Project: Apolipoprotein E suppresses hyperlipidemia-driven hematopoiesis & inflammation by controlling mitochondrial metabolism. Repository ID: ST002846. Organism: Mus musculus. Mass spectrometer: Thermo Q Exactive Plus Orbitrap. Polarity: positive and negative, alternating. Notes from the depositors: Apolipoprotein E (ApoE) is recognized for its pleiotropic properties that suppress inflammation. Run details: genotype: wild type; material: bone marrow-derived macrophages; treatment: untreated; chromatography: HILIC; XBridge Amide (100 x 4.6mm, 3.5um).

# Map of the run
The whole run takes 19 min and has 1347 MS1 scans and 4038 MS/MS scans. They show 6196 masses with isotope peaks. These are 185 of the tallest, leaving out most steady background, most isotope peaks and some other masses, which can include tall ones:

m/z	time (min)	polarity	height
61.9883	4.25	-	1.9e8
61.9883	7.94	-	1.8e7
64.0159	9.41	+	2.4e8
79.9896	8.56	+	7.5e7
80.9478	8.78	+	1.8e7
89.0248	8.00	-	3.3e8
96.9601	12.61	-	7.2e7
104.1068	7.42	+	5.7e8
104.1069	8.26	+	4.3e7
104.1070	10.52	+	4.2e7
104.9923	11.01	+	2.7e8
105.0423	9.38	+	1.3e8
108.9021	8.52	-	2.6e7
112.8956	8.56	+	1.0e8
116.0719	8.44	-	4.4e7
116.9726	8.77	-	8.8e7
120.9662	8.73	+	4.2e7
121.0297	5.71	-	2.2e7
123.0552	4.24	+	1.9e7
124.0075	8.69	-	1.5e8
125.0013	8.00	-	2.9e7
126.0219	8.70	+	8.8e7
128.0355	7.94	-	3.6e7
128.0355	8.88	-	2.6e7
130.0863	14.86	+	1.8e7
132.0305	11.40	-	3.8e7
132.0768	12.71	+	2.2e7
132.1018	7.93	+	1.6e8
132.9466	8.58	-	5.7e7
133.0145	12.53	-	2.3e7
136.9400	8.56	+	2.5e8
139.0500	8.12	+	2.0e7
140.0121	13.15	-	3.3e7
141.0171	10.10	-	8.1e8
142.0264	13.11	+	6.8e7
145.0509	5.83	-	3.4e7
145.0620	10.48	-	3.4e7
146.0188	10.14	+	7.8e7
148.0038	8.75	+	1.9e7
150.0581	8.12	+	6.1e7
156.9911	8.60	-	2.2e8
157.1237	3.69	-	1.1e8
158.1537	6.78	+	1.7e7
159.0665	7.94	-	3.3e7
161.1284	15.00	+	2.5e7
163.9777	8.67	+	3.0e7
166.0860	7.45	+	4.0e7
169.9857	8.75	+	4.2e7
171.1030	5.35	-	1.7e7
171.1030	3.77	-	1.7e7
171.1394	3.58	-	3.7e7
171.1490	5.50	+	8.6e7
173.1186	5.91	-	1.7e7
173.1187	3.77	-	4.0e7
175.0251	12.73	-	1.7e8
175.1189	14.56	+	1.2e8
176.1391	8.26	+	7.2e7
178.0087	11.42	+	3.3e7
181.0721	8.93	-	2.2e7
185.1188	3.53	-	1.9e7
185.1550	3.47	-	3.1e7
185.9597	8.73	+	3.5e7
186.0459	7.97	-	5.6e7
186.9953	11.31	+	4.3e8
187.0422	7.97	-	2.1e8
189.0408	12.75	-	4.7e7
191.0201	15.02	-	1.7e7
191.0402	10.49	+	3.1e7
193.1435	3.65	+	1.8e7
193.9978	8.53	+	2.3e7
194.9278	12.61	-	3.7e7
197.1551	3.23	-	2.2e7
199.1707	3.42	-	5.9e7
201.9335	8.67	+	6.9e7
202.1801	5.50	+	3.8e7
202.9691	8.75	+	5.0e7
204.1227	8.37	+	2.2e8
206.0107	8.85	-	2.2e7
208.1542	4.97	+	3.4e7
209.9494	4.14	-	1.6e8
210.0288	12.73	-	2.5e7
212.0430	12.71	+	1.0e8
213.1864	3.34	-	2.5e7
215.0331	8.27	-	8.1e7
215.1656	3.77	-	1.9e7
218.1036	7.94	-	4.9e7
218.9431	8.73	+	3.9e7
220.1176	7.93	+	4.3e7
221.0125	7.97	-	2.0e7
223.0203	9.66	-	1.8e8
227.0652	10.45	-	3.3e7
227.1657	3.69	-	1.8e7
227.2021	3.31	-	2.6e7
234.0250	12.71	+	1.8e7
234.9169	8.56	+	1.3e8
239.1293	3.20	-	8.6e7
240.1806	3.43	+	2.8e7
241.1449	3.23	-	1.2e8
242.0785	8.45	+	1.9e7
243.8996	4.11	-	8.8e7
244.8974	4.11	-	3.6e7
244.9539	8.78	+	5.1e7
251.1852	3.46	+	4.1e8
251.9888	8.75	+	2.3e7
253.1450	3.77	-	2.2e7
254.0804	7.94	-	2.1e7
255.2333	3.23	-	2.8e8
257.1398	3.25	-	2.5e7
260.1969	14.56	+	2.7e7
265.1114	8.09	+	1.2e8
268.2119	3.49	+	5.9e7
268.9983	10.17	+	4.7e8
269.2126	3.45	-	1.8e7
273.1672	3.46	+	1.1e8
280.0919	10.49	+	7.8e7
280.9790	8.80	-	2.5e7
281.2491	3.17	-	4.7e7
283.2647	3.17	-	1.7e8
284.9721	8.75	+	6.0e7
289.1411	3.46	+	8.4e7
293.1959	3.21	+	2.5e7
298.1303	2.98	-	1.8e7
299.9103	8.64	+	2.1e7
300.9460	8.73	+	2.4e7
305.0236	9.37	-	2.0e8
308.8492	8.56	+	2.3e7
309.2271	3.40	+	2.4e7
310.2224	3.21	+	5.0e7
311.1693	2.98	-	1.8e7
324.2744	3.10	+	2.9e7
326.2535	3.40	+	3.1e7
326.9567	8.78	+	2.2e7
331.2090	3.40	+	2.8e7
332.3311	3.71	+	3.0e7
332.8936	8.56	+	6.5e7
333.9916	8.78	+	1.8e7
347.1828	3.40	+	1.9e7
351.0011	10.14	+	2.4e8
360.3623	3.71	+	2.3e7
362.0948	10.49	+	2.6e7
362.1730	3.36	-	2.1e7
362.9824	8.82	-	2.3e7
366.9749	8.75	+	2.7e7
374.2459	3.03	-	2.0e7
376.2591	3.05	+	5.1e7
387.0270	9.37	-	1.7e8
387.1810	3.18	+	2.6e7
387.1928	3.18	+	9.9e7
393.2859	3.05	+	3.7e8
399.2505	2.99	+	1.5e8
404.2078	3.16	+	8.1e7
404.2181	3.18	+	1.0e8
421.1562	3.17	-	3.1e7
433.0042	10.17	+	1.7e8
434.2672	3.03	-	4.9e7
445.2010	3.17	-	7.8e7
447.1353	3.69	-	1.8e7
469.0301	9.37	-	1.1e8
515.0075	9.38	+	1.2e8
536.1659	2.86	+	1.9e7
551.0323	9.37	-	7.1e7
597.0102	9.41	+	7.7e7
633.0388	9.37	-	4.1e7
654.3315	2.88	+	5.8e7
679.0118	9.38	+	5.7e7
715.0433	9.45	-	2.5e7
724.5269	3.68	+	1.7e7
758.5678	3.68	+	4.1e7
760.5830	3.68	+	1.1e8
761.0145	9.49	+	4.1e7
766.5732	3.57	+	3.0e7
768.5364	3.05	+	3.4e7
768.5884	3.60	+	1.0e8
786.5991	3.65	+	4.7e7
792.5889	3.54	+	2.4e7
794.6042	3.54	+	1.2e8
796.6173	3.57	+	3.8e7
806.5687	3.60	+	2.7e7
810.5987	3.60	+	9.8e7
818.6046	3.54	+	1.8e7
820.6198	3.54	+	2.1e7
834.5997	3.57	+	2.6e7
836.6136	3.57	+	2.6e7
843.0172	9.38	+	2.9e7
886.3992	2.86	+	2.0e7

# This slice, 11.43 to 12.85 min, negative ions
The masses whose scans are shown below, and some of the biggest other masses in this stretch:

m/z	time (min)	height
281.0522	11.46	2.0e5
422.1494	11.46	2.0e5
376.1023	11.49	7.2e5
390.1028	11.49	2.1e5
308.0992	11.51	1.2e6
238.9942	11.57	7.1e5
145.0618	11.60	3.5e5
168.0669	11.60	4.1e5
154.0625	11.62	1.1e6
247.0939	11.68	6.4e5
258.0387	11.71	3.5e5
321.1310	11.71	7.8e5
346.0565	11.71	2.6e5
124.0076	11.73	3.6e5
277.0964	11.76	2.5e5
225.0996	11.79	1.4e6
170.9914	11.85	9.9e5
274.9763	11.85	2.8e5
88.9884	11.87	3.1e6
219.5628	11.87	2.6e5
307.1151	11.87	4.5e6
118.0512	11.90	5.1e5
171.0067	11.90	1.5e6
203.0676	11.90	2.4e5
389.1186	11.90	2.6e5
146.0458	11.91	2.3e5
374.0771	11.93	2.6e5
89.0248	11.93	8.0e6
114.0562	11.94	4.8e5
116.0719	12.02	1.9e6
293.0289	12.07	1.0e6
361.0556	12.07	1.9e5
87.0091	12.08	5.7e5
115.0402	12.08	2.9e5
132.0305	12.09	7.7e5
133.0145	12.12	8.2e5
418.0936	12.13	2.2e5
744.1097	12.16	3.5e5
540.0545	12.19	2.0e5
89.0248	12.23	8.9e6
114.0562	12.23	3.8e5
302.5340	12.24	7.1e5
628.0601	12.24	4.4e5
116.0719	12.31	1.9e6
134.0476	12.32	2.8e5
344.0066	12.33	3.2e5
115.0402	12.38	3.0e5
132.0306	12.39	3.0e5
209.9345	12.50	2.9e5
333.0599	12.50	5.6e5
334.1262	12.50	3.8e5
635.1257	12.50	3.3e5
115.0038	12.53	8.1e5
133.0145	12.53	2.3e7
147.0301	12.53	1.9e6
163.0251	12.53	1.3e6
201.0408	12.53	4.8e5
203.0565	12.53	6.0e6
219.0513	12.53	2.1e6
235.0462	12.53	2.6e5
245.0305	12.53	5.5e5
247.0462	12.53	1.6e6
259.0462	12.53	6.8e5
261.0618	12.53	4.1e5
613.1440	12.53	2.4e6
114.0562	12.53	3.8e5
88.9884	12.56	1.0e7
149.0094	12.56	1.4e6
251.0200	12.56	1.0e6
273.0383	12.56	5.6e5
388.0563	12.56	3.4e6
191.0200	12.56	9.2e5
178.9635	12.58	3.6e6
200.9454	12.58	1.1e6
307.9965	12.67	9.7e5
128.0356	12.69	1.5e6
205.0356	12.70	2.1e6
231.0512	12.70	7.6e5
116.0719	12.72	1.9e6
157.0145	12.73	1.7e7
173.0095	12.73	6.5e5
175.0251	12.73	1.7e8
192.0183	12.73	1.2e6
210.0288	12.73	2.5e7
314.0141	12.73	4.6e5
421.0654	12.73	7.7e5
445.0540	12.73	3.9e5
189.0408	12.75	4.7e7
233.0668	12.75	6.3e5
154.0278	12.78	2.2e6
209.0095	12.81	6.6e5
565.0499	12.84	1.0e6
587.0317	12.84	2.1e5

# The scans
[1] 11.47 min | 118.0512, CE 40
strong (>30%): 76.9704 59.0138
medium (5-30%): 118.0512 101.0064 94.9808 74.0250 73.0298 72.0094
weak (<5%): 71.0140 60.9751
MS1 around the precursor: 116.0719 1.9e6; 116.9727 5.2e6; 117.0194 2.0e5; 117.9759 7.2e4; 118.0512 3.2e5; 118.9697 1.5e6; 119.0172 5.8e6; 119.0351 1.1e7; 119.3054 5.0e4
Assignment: C4H8NO3-; most likely C4H9NO3 as [M-H]-. No structure assigned. (p = 0.99).
Peak formulas, by exact mass:
m/z 59.0138 C2H3O2- (loss of C2H5NO)
m/z 72.0094 C2H2NO2- (loss of C2H6O)
m/z 73.0298 C3H5O2- (loss of CH3NO)
m/z 74.0250 C2H4NO2- (loss of C2H4O)
m/z 118.0512 C4H8NO3- precursor
Ranked candidates for C4H9NO3 [M-H]-:
0.38 .gamma.-Amino-.beta.-hydroxybutyric acid, NCC(O)CC(=O)O
0.11 threonine, CC(O)C(N)C(=O)O
0.05 N-ethoxy-N-hydroxyacetamide, CCON(O)C(C)=O
0.03 N-hydroxy-N-(2-hydroxyethyl)acetamide, CC(=O)N(O)CCO
0.43 not listed

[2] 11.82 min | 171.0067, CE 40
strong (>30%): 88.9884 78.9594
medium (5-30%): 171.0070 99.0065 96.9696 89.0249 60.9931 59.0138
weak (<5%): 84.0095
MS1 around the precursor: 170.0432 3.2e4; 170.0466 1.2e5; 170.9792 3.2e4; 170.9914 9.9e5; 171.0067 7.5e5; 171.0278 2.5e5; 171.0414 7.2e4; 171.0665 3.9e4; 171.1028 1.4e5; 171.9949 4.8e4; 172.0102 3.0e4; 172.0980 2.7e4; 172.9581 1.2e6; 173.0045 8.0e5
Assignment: C3H8O6P-; most likely C3H9O6P as [M-H]-. No structure assigned. (p = 0.80) The spectrum may be mixed.
Peak formulas, by exact mass:
m/z 59.0138 C2H3O2-
m/z 60.9931 CHO3-
m/z 78.9594 O3P- (loss of C3H8O3)
m/z 89.0249 C3H5O3- (loss of H3O3P)
m/z 96.9696 H2O4P- (loss of C3H6O2)
m/z 171.0070 C3H8O6P- precursor

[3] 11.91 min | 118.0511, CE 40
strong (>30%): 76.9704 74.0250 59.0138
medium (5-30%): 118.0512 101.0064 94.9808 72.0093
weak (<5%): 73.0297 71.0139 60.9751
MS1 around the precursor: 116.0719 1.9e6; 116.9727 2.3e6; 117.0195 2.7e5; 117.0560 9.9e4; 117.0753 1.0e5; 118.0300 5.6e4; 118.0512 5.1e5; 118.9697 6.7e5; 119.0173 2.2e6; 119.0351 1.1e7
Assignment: C4H8NO3-; most likely C4H9NO3 as [M-H]-. No structure assigned. (p = 0.99).
Peak formulas, by exact mass:
m/z 59.0138 C2H3O2- (loss of C2H5NO)
m/z 72.0093 C2H2NO2- (loss of C2H6O)
m/z 73.0297 C3H5O2- (loss of CH3NO)
m/z 74.0250 C2H4NO2- (loss of C2H4O)
m/z 118.0512 C4H8NO3- precursor
Ranked candidates for C4H9NO3 [M-H]-:
0.38 .gamma.-Amino-.beta.-hydroxybutyric acid, NCC(O)CC(=O)O
0.11 threonine, CC(O)C(N)C(=O)O
0.05 N-ethoxy-N-hydroxyacetamide, CCON(O)C(C)=O
0.03 N-hydroxy-N-(2-hydroxyethyl)acetamide, CC(=O)N(O)CCO
0.43 not listed

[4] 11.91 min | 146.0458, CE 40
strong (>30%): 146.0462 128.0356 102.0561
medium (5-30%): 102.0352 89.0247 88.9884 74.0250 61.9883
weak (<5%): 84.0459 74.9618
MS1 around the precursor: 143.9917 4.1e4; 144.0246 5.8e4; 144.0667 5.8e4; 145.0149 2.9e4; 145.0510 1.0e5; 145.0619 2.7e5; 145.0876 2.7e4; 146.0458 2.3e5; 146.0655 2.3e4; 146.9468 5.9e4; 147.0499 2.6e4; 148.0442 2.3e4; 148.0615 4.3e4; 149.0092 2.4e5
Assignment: Composition C5H8NO4-; not identified further. (p = 1.00).
Peak formulas, by exact mass:
m/z 74.0250 C2H4NO2- (loss of C3H4O2)
m/z 84.0459 C4H6NO- (loss of CH2O3)
m/z 88.9884 C2HO4- (loss of C3H7N)
m/z 89.0247 C3H5O3- (loss of C2H3NO)
m/z 102.0561 C4H8NO2- (loss of CO2)
m/z 128.0356 C5H6NO3- (loss of H2O)
m/z 146.0462 C5H8NO4- precursor

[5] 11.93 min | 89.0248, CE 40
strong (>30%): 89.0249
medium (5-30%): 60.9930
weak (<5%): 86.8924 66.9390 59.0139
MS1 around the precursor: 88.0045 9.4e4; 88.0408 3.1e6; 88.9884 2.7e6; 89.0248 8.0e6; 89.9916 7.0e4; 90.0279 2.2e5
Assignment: Composition C3H5O3-; not identified further. Possibly formed in the source. (p = 0.97).
Peak formulas, by exact mass:
m/z 59.0139 C2H3O2- (loss of CH2O)
m/z 60.9930 CHO3- (loss of C2H4)
m/z 89.0249 C3H5O3- precursor

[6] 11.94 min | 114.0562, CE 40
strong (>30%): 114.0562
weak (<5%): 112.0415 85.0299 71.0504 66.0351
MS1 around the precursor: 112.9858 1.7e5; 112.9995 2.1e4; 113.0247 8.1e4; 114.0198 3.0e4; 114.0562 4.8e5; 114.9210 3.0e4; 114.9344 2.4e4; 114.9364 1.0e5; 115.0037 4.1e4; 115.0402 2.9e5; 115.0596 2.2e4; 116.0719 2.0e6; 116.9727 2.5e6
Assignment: Composition C5H8NO2-; not identified further. (p = 0.98).
Peak formulas, by exact mass:
m/z 66.0351 C4H4N- (loss of CH4O2)
m/z 71.0504 C4H7O- (loss of HNCO)
m/z 85.0299 C4H5O2- (loss of CH3N)
m/z 114.0562 C5H8NO2- precursor

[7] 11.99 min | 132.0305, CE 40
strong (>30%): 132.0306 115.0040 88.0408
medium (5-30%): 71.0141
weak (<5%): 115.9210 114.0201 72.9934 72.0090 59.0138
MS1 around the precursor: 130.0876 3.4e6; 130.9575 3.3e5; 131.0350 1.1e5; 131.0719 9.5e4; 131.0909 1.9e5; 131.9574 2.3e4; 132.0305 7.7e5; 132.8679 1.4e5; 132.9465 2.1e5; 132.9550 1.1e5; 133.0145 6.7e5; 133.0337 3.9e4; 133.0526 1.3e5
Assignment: Aspartic acid, NC(CC(=O)O)C(=O)O; C4H7NO4, [M-H]-. No standard was run. (p = 0.94).
Peak formulas, by exact mass:
m/z 71.0141 C3H3O2- (loss of CH3NO2)
m/z 88.0408 C3H6NO2- (loss of CO2)
m/z 114.0201 C4H4NO3- (loss of H2O)
m/z 115.0040 C4H3O4- (loss of NH3)
m/z 132.0306 C4H6NO4- precursor
Ranked candidates for C4H7NO4 [M-H]-:
0.94 Aspartic acid, NC(CC(=O)O)C(=O)O
0.06 not listed

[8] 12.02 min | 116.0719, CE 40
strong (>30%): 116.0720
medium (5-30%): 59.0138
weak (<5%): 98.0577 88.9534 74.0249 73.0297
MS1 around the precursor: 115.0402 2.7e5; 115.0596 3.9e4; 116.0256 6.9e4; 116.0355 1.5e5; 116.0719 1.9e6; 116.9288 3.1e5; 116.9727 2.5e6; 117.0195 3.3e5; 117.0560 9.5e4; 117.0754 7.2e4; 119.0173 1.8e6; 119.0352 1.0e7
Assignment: Composition C5H10NO2-; not identified further. (p = 1.00).
Peak formulas, by exact mass:
m/z 59.0138 C2H3O2- (loss of C3H7N)
m/z 73.0297 C3H5O2- (loss of C2H5N)
m/z 74.0249 C2H4NO2- (loss of C3H6)
m/z 116.0720 C5H10NO2- precursor

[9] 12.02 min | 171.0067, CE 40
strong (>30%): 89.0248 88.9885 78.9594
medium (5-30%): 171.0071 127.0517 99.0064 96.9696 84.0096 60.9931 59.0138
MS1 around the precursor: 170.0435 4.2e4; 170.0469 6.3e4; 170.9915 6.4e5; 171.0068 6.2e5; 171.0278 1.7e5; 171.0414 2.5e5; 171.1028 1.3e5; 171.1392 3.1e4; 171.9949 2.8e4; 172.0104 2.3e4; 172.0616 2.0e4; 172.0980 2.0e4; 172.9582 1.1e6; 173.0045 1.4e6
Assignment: Composition C3H8O6P-; not identified further. (p = 1.00).
Peak formulas, by exact mass:
m/z 59.0138 C2H3O2-
m/z 60.9931 CHO3-
m/z 78.9594 O3P- (loss of C3H8O3)
m/z 89.0248 C3H5O3- (loss of H3O3P)
m/z 96.9696 H2O4P- (loss of C3H6O2)
m/z 171.0071 C3H8O6P- precursor

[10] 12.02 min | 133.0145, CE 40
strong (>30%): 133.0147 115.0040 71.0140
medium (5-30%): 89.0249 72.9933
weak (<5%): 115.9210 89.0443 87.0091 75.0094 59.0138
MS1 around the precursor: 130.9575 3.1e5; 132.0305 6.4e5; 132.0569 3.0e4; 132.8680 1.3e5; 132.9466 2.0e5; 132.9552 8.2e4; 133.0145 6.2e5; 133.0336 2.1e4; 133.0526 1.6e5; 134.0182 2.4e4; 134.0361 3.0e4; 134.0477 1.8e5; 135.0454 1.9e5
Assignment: C4H6O5, seen as [M-H]-. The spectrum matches Malic acid, O=C(O)CC(O)C(=O)O (MSI level 2). Regioisomers cannot be ruled out by MS2.
Peak formulas, by exact mass:
m/z 71.0140 C3H3O2- (loss of CH2O3)
m/z 72.9933 C2HO3- (loss of C2H4O2)
m/z 87.0091 C3H3O3- (loss of CH2O2)
m/z 89.0249 C3H5O3- (loss of CO2)
m/z 115.0040 C4H3O4- (loss of H2O)
m/z 133.0147 C4H5O5- precursor

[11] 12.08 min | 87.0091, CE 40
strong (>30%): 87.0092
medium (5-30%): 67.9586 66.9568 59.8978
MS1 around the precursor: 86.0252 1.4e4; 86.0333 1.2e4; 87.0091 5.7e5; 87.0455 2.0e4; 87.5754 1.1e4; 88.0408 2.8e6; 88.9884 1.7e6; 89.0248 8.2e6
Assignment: Best ion formula, uncertain: C3H3O3-.

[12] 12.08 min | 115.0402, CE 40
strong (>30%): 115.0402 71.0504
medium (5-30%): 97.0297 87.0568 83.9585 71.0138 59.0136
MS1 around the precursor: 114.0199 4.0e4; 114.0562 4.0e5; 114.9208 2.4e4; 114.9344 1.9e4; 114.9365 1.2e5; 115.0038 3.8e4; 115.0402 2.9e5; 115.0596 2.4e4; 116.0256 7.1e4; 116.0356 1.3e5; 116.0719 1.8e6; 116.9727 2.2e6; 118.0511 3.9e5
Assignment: C5H7O3-; most likely C5H8O3 as [M-H]-. No structure assigned. (p = 0.99).
Peak formulas, by exact mass:
m/z 59.0136 C2H3O2- (loss of C3H4O)
m/z 71.0138 C3H3O2- (loss of C2H4O)
m/z 71.0504 C4H7O- (loss of CO2)
m/z 97.0297 C5H5O2- (loss of H2O)
m/z 115.0402 C5H7O3- precursor
Ranked candidates for C5H8O3 [M-H]-:
0.17 Levulinic acid, CC(=O)CCC(=O)O
0.15 5-oxopentanoate, O=CCCCC(=O)O
0.68 not listed

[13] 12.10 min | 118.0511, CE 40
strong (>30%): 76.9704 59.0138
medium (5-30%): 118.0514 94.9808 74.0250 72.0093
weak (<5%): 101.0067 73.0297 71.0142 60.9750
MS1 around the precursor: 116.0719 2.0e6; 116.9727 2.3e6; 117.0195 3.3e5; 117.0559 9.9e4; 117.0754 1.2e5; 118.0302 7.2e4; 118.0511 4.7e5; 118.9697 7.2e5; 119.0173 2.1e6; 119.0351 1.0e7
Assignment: C4H8NO3-; most likely C4H9NO3 as [M-H]-. No structure assigned. (p = 0.99).
Peak formulas, by exact mass:
m/z 59.0138 C2H3O2- (loss of C2H5NO)
m/z 72.0093 C2H2NO2- (loss of C2H6O)
m/z 73.0297 C3H5O2- (loss of CH3NO)
m/z 74.0250 C2H4NO2- (loss of C2H4O)
m/z 118.0514 C4H8NO3- precursor
Ranked candidates for C4H9NO3 [M-H]-:
0.38 .gamma.-Amino-.beta.-hydroxybutyric acid, NCC(O)CC(=O)O
0.11 threonine, CC(O)C(N)C(=O)O
0.05 N-ethoxy-N-hydroxyacetamide, CCON(O)C(C)=O
0.03 N-hydroxy-N-(2-hydroxyethyl)acetamide, CC(=O)N(O)CCO
0.43 not listed

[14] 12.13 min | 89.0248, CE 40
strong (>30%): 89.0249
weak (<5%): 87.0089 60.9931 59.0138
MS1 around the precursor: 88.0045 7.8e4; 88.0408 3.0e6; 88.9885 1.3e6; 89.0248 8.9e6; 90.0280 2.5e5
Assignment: C3H5O3-; most likely C3H6O3 as [M-H]-. No structure assigned. (p = 0.85).
Peak formulas, by exact mass:
m/z 59.0138 C2H3O2- (loss of CH2O)
m/z 60.9931 CHO3- (loss of C2H4)
m/z 89.0249 C3H5O3- precursor
Ranked candidates for C3H6O3 [M-H]-:
0.39 3-hydroxypropionic acid, O=C(O)CCO
0.14 Dihydroxyacetone, O=C(CO)CO
0.03 oxetane-2,2-diol, OC1(O)CCO1
0.44 not listed

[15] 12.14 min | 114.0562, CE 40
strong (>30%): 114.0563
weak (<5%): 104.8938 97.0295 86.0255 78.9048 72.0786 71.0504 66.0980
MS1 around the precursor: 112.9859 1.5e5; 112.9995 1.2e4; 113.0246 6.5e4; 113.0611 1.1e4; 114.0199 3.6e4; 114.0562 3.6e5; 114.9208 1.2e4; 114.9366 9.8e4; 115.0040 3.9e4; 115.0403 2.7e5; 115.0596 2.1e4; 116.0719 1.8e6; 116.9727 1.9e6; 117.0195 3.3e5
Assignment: C5H8NO2-; most likely C5H9NO2 as [M-H]-. No structure assigned. (p = 0.96).
Peak formulas, by exact mass:
m/z 71.0504 C4H7O- (loss of HNCO)
m/z 86.0255 C3H4NO2- (loss of C2H4)
m/z 97.0295 C5H5O2- (loss of NH3)
m/z 114.0563 C5H8NO2- precursor
Ranked candidates for C5H9NO2 [M-H]-:
0.12 Allylglycine, C=CCC(N)C(=O)O
0.88 not listed

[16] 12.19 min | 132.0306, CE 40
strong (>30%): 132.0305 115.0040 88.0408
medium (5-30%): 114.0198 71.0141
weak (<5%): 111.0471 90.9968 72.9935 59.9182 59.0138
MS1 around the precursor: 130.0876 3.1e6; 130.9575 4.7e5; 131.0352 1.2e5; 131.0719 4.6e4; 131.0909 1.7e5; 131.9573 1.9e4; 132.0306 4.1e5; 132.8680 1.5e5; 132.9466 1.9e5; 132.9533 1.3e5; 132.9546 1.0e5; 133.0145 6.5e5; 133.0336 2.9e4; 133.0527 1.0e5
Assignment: Aspartic acid, NC(CC(=O)O)C(=O)O; C4H7NO4, [M-H]-. No standard was run. (p = 0.94).
Peak formulas, by exact mass:
m/z 59.0138 C2H3O2- acetate or sugar cross-ring ion
m/z 71.0141 C3H3O2- (loss of CH3NO2)
m/z 88.0408 C3H6NO2- (loss of CO2)
m/z 114.0198 C4H4NO3- (loss of H2O)
m/z 115.0040 C4H3O4- (loss of NH3)
m/z 132.0305 C4H6NO4- precursor
Ranked candidates for C4H7NO4 [M-H]-:
0.94 Aspartic acid, NC(CC(=O)O)C(=O)O
0.06 not listed

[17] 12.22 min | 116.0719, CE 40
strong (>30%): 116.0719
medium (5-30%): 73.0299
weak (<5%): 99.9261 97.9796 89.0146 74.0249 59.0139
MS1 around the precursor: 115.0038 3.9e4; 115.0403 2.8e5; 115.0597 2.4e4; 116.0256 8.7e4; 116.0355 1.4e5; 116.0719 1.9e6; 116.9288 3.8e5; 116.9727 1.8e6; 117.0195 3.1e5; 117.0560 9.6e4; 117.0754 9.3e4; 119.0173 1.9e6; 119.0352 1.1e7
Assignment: Composition C5H10NO2-; not identified further. (p = 1.00).
Peak formulas, by exact mass:
m/z 59.0139 C2H3O2- (loss of C3H7N)
m/z 73.0299 C3H5O2- (loss of C2H5N)
m/z 74.0249 C2H4NO2- (loss of C3H6)
m/z 116.0719 C5H10NO2- precursor

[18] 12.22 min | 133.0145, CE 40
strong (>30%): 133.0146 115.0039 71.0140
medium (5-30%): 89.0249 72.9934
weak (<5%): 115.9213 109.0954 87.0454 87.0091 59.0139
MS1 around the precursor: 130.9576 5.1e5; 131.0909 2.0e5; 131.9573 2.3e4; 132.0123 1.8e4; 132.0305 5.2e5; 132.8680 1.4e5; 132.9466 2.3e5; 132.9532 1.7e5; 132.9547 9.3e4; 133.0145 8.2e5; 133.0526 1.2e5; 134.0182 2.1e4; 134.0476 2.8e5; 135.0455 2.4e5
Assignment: Neutral formula C4H6O5 ([M-H]-); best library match Malic acid, SMILES O=C(O)CC(O)C(=O)O.
Peak formulas, by exact mass:
m/z 71.0140 C3H3O2- (loss of CH2O3)
m/z 72.9934 C2HO3- (loss of C2H4O2)
m/z 87.0091 C3H3O3- (loss of CH2O2)
m/z 89.0249 C3H5O3- (loss of CO2)
m/z 115.0039 C4H3O4- (loss of H2O)
m/z 133.0146 C4H5O5- precursor

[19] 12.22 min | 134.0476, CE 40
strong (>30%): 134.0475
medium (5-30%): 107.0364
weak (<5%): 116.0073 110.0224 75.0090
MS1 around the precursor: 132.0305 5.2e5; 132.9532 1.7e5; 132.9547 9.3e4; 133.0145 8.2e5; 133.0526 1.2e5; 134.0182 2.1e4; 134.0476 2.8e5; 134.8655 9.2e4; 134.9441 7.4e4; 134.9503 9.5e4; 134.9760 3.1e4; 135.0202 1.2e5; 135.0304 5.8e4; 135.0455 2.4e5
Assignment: Composition C5H4N5-; not identified further. (p = 1.00).
Peak formulas, by exact mass:
m/z 107.0364 C4H3N4- (loss of HCN)
m/z 134.0475 C5H4N5- precursor

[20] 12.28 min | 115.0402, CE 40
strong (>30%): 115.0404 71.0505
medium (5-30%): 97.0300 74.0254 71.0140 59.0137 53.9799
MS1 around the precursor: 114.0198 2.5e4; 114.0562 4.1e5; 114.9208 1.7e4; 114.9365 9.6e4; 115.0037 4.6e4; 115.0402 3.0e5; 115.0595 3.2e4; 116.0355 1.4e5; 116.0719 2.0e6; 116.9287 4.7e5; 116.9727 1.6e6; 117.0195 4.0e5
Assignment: C5H7O3-; most likely C5H8O3 as [M-H]-. No structure assigned. (p = 0.99).
Peak formulas, by exact mass:
m/z 59.0137 C2H3O2- (loss of C3H4O)
m/z 71.0140 C3H3O2- (loss of C2H4O)
m/z 71.0505 C4H7O- (loss of CO2)
m/z 97.0300 C5H5O2- (loss of H2O)
m/z 115.0404 C5H7O3- precursor
Ranked candidates for C5H8O3 [M-H]-:
0.18 Levulinic acid, CC(=O)CCC(=O)O
0.15 5-oxopentanoate, O=CCCCC(=O)O
0.67 not listed

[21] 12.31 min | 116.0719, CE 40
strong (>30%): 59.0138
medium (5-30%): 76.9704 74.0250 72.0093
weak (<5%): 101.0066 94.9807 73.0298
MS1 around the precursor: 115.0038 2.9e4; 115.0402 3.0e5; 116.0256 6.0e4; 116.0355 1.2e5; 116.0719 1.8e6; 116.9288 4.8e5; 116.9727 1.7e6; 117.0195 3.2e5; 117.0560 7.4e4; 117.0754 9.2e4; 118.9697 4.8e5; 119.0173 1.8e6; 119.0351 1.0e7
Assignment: Composition C5H10NO2-; not identified further. (p = 1.00).
Peak formulas, by exact mass:
m/z 59.0138 C2H3O2- (loss of C3H7N)
m/z 72.0093 C2H2NO2- (loss of C3H8)
m/z 74.0250 C2H4NO2- (loss of C3H6)

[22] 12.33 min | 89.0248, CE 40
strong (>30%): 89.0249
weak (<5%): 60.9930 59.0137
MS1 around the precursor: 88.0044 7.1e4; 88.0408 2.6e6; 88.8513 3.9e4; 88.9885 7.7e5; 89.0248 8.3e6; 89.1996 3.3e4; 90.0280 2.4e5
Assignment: Best ion formula, uncertain: C3H5O3-. (p = 0.54).
Peak formulas, by exact mass:
m/z 59.0137 C2H3O2- (loss of CH2O)
m/z 60.9930 CHO3- (loss of C2H4)
m/z 89.0249 C3H5O3- precursor

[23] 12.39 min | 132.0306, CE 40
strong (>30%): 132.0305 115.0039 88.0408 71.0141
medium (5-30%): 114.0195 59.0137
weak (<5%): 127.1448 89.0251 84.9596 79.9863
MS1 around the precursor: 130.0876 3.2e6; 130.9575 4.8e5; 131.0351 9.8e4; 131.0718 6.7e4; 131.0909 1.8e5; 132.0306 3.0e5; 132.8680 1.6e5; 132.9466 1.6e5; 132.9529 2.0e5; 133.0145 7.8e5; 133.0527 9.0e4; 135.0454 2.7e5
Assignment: Aspartic acid, NC(CC(=O)O)C(=O)O; C4H7NO4, [M-H]-. No standard was run. (p = 0.94).
Peak formulas, by exact mass:
m/z 59.0137 C2H3O2- acetate or sugar cross-ring ion
m/z 71.0141 C3H3O2- (loss of CH3NO2)
m/z 88.0408 C3H6NO2- (loss of CO2)
m/z 89.0251 C3H5O3- (loss of HNCO)
m/z 114.0195 C4H4NO3- (loss of H2O)
m/z 115.0039 C4H3O4- (loss of NH3)
m/z 132.0305 C4H6NO4- precursor
Ranked candidates for C4H7NO4 [M-H]-:
0.94 Aspartic acid, NC(CC(=O)O)C(=O)O
0.06 not listed

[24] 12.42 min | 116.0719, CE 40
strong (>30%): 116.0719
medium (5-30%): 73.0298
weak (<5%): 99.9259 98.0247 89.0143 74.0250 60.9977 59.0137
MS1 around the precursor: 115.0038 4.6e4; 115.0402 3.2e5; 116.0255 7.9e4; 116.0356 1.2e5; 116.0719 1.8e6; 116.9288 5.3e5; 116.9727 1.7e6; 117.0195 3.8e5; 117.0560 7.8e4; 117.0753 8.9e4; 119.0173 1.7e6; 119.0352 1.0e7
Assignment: Composition C5H10NO2-; not identified further. (p = 1.00). Class: Carboxylic acids and derivatives.
Peak formulas, by exact mass:
m/z 59.0137 C2H3O2- (loss of C3H7N)
m/z 73.0298 C3H5O2- (loss of C2H5N)
m/z 74.0250 C2H4NO2- (loss of C3H6)
m/z 116.0719 C5H10NO2- precursor

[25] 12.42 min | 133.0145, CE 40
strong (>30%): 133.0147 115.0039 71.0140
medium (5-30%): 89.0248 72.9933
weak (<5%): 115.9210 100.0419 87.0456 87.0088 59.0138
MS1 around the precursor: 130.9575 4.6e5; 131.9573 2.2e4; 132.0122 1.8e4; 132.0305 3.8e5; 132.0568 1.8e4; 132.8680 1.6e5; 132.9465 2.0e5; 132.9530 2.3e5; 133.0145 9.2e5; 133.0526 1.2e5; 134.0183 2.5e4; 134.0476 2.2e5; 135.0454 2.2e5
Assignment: Level 2: Malic acid | C4H6O5 | [M-H]- | O=C(O)CC(O)C(=O)O.
Peak formulas, by exact mass:
m/z 71.0140 C3H3O2- (loss of CH2O3)
m/z 72.9933 C2HO3- (loss of C2H4O2)
m/z 87.0088 C3H3O3- (loss of CH2O2)
m/z 89.0248 C3H5O3- (loss of CO2)
m/z 115.0039 C4H3O4- (loss of H2O)
m/z 133.0147 C4H5O5- precursor

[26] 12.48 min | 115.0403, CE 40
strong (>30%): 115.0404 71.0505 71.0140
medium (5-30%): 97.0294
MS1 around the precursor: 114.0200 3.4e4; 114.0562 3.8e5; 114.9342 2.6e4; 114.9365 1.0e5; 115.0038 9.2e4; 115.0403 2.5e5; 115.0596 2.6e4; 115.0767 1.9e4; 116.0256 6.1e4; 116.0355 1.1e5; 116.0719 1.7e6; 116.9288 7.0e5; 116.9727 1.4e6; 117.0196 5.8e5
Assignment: C5H7O3-; most likely C5H8O3 as [M-H]-. No structure assigned. (p = 0.99).
Peak formulas, by exact mass:
m/z 71.0140 C3H3O2- (loss of C2H4O)
m/z 71.0505 C4H7O- (loss of CO2)
m/z 97.0294 C5H5O2- (loss of H2O)
m/z 115.0404 C5H7O3- precursor
Ranked candidates for C5H8O3 [M-H]-:
0.18 Levulinic acid, CC(=O)CCC(=O)O
0.15 5-oxopentanoate, O=CCCCC(=O)O
0.67 not listed

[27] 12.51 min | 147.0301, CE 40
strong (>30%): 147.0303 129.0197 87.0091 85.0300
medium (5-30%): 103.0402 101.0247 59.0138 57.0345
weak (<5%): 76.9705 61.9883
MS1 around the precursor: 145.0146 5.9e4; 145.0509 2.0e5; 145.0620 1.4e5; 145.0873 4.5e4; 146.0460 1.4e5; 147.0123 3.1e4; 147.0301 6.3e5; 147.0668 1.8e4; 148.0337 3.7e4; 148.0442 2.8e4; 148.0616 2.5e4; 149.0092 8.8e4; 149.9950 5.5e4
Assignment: Putatively Citramalic acid (C5H8O5, [M-H]-): CC(O)(CC(=O)O)C(=O)O.
Peak formulas, by exact mass:
m/z 57.0345 C3H5O- (loss of C2H2O4)
m/z 59.0138 C2H3O2- acetate or sugar cross-ring ion
m/z 85.0300 C4H5O2- (loss of CH2O3)
m/z 87.0091 C3H3O3- (loss of C2H4O2)
m/z 101.0247 C4H5O3- (loss of CH2O2)
m/z 103.0402 C4H7O3- (loss of CO2)
m/z 129.0197 C5H5O4- (loss of H2O)
m/z 147.0303 C5H7O5- precursor

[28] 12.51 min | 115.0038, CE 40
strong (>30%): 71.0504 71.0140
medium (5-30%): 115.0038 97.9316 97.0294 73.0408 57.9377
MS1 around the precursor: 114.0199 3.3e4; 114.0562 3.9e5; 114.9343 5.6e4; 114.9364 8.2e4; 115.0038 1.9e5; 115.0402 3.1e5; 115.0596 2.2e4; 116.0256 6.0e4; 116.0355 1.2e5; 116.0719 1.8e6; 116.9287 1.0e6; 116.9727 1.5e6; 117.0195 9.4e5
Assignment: C4H3O4-; most likely C4H4O4 as [M-H]-. No structure assigned. The spectrum may be mixed.

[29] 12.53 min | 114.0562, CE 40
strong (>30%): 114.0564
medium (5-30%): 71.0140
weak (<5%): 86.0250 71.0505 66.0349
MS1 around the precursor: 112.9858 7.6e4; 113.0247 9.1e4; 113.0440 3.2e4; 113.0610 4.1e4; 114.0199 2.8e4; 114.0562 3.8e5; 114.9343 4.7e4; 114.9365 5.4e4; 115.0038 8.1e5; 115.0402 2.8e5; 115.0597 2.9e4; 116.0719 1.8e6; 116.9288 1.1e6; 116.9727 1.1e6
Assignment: C5H8NO2-; most likely C5H9NO2 as [M-H]-. No structure assigned. (p = 0.97).
Peak formulas, by exact mass:
m/z 66.0349 C4H4N- (loss of CH4O2)
m/z 71.0140 C3H3O2- (loss of C2H5N)
m/z 71.0505 C4H7O- (loss of HNCO)
m/z 86.0250 C3H4NO2- (loss of C2H4)
m/z 114.0564 C5H8NO2- precursor
Ranked candidates for C5H9NO2 [M-H]-:
0.07 3-aminocyclobutane-1-carboxylic acid, NC1CC(C(=O)O)C1
0.05 4-methylazetidine-2-carboxylic acid, CC1CC(C(=O)O)N1
0.04 1-methylazetidine-2-carboxylic acid, CN1CCC1C(=O)O
0.04 2-aminocyclobutane-1-carboxylic acid, NC1CCC1C(=O)O
0.80 not listed

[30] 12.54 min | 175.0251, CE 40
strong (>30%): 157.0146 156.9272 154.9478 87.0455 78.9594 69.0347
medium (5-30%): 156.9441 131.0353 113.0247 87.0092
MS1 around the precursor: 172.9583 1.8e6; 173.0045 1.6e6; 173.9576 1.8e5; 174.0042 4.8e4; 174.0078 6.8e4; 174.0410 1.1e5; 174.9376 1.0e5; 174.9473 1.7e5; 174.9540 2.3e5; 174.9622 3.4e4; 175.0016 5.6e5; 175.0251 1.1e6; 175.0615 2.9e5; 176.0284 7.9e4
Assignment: Composition C6H7O6-; not identified further. (p = 1.00).
Peak formulas, by exact mass:
m/z 69.0347 C4H5O-
m/z 87.0092 C3H3O3- (loss of C3H4O3)
m/z 87.0455 C4H7O2- (loss of C2O4)
m/z 113.0247 C5H5O3- (loss of CH2O3)
m/z 131.0353 C5H7O4- (loss of CO2)
m/z 157.0146 C6H5O5- (loss of H2O)

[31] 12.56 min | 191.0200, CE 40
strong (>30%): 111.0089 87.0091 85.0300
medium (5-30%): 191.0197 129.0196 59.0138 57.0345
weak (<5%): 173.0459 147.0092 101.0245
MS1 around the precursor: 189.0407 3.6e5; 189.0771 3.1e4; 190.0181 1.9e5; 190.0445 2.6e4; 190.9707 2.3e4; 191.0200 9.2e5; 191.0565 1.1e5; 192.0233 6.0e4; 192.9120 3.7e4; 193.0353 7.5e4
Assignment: C6H8O7, seen as [M-H]-. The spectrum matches Citric acid, O=C(O)CC(O)(CC(=O)O)C(=O)O (MSI level 2).
Peak formulas, by exact mass:
m/z 57.0345 C3H5O-
m/z 85.0300 C4H5O2-
m/z 87.0091 C3H3O3-
m/z 101.0245 C4H5O3- (loss of C2H2O4)
m/z 111.0089 C5H3O3- (loss of CH4O4)
m/z 129.0196 C5H5O4- (loss of CH2O3)
m/z 191.0197 C6H7O7- precursor

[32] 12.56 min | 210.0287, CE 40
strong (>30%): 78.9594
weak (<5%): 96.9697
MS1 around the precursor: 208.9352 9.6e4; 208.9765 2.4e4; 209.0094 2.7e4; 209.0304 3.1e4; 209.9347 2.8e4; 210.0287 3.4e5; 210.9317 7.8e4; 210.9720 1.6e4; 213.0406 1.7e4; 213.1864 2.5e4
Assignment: [M-H]- of C4H10N3O5P, probably Phosphocreatine, CN(CC(=O)O)C(=N)NP(=O)(O)O. (p = 0.75).
Peak formulas, by exact mass:
m/z 78.9594 O3P- metaphosphate
Ranked candidates for C4H10N3O5P [M-H]-:
0.75 Phosphocreatine, CN(CC(=O)O)C(=N)NP(=O)(O)O
0.25 not listed

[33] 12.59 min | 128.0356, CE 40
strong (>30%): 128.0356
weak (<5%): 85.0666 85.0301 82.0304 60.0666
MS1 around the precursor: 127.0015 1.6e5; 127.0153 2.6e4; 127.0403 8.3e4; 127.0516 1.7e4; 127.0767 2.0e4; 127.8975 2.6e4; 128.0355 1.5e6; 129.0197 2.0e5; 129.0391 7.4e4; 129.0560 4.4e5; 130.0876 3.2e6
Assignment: Composition C5H6NO3-; not identified further. (p = 1.00).
Peak formulas, by exact mass:
m/z 82.0304 C4H4NO- (loss of CH2O2)
m/z 85.0301 C4H5O2- (loss of HNCO)
m/z 128.0356 C5H6NO3- precursor

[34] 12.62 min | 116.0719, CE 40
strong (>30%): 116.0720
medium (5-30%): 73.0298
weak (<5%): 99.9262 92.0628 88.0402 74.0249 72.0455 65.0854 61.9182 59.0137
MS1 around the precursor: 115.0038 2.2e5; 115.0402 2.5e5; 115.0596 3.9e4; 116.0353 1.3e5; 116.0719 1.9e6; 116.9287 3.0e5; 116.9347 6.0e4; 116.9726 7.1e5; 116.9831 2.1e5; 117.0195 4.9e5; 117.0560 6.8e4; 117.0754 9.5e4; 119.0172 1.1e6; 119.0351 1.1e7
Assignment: Composition C5H10NO2-; not identified further. (p = 0.98).
Peak formulas, by exact mass:
m/z 59.0137 C2H3O2- (loss of C3H7N)
m/z 72.0455 C3H6NO- (loss of C2H4O)
m/z 73.0298 C3H5O2- (loss of C2H5N)
m/z 74.0249 C2H4NO2- (loss of C3H6)
m/z 88.0402 C3H6NO2- (loss of C2H4)
m/z 116.0720 C5H10NO2- precursor

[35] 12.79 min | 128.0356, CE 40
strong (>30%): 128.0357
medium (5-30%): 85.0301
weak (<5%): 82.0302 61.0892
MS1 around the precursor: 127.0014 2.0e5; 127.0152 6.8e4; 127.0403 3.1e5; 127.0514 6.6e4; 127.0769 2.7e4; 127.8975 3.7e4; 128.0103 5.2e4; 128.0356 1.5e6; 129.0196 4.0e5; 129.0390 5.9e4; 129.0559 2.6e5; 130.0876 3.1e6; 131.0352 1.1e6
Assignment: Composition C5H6NO3-; not identified further. (p = 1.00).
Peak formulas, by exact mass:
m/z 82.0302 C4H4NO- (loss of CH2O2)
m/z 85.0301 C4H5O2- (loss of HNCO)
m/z 128.0357 C5H6NO3- precursor

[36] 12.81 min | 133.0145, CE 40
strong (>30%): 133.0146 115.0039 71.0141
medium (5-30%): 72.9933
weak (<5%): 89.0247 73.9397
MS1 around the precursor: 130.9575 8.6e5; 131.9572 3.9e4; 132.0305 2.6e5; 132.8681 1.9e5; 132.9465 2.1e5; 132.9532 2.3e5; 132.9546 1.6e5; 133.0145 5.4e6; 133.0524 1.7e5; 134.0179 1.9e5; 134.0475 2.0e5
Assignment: Composition C4H5O5-; not identified further. (p = 1.00).
Peak formulas, by exact mass:
m/z 71.0141 C3H3O2- (loss of CH2O3)
m/z 72.9933 C2HO3- (loss of C2H4O2)
m/z 89.0247 C3H5O3- (loss of CO2)
m/z 115.0039 C4H3O4- (loss of H2O)
m/z 133.0146 C4H5O5- precursor

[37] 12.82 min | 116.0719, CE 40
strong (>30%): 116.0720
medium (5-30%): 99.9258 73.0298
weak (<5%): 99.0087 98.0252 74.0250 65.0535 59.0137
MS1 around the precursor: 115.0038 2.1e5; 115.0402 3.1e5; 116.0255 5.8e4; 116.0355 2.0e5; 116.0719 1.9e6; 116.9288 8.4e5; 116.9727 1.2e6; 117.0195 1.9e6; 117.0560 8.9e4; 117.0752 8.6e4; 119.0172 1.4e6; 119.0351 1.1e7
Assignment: Composition C5H10NO2-; not identified further. (p = 1.00).
Peak formulas, by exact mass:
m/z 59.0137 C2H3O2- (loss of C3H7N)
m/z 73.0298 C3H5O2- (loss of C2H5N)
m/z 74.0250 C2H4NO2- (loss of C3H6)
m/z 116.0720 C5H10NO2- precursor

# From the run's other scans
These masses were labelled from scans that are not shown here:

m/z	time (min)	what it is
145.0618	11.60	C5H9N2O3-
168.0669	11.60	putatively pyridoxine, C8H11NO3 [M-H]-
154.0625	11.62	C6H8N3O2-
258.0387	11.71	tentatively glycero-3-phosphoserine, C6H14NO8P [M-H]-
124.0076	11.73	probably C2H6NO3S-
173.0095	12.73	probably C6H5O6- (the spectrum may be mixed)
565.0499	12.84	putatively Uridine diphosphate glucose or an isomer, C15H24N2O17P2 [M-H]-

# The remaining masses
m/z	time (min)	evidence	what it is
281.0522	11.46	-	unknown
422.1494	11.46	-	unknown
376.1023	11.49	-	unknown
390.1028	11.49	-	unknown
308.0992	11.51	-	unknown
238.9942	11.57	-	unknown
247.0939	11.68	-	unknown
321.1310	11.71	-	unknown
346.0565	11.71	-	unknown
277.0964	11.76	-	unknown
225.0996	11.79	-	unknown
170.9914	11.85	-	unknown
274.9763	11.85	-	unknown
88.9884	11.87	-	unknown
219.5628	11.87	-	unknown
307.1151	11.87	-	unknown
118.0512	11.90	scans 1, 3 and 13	probably C4H9NO3 [M-H]-
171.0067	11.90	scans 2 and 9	probably C3H9O6P [M-H]- (the spectrum may be mixed)
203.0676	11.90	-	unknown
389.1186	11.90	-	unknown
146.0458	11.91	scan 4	C5H8NO4-
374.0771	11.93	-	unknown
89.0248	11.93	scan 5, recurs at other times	C3H5O3- (perhaps background, or a peak's tail)
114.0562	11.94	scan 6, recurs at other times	C5H8NO2- (perhaps background, or a peak's tail)
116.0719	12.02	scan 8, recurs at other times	C5H10NO2- (perhaps background, or a peak's tail)
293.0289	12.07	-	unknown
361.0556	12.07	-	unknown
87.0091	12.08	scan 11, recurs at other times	tentatively C3H3O3- (perhaps background, or a peak's tail)
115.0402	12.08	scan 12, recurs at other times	probably C5H8O3 [M-H]- (perhaps background, or a peak's tail)
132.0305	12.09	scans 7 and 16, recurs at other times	Aspartic acid, C4H7NO4 [M-H]- (perhaps background, or a peak's tail)
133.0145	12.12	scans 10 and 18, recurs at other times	putatively Malic acid, C4H6O5 [M-H]- (perhaps background, or a peak's tail)
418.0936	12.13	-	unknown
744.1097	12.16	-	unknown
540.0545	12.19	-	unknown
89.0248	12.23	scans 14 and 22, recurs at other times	probably C3H6O3 [M-H]- (perhaps background, or a peak's tail)
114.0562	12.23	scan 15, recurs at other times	probably C5H9NO2 [M-H]- (perhaps background, or a peak's tail)
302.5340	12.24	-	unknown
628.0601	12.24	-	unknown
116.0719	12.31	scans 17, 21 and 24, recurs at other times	C5H10NO2- (perhaps background, or a peak's tail)
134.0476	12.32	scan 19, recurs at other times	C5H4N5- (perhaps background, or a peak's tail)
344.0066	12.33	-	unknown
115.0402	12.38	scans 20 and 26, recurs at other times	probably C5H8O3 [M-H]- (perhaps background, or a peak's tail)
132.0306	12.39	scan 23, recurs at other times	Aspartic acid, C4H7NO4 [M-H]- (perhaps background, or a peak's tail)
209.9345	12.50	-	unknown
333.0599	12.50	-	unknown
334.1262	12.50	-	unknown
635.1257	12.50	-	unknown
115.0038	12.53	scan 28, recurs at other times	probably C4H4O4 [M-H]- (the spectrum may be mixed) (perhaps background, or a peak's tail)
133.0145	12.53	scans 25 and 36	putatively Malic acid, C4H6O5 [M-H]-
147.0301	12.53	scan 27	putatively Citramalic acid, C5H8O5 [M-H]-
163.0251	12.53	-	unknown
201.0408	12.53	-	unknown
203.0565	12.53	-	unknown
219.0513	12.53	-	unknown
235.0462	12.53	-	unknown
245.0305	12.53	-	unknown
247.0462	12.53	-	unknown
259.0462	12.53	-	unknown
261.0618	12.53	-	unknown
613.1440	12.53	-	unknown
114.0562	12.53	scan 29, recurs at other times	probably C5H9NO2 [M-H]- (perhaps background, or a peak's tail)
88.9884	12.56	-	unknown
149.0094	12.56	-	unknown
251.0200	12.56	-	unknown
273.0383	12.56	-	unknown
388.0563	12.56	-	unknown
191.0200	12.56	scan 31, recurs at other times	putatively Citric acid, C6H8O7 [M-H]- (perhaps background, or a peak's tail)
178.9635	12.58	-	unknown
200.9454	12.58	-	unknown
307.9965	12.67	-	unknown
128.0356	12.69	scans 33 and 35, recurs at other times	C5H6NO3- (perhaps background, or a peak's tail)
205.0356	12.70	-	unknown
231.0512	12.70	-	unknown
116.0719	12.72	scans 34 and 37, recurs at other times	C5H10NO2- (perhaps background, or a peak's tail)
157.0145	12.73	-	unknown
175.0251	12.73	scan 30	C6H7O6-
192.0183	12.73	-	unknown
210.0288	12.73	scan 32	likely Phosphocreatine, C4H10N3O5P [M-H]-
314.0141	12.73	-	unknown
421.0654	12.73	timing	probably [2M-H]- of the molecule that gives 210.0288 (likely Phosphocreatine)
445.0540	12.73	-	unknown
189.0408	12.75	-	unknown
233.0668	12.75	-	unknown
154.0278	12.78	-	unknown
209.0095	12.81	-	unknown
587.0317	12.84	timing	probably [M+Na-2H]- of the molecule that gives 565.0499 (putatively Uridine diphosphate glucose or an isomer)

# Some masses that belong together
- At 12.73 min, 2 masses probably come from one molecule, likely Phosphocreatine (C4H10N3O5P): 210.0288 [M-H]- and 421.0654 [2M-H]-.
- At 12.84 min, 2 masses probably come from one molecule, putatively Uridine diphosphate glucose or an isomer (C15H24N2O17P2): 565.0499 [M-H]- and 587.0317 [M+Na-2H]-.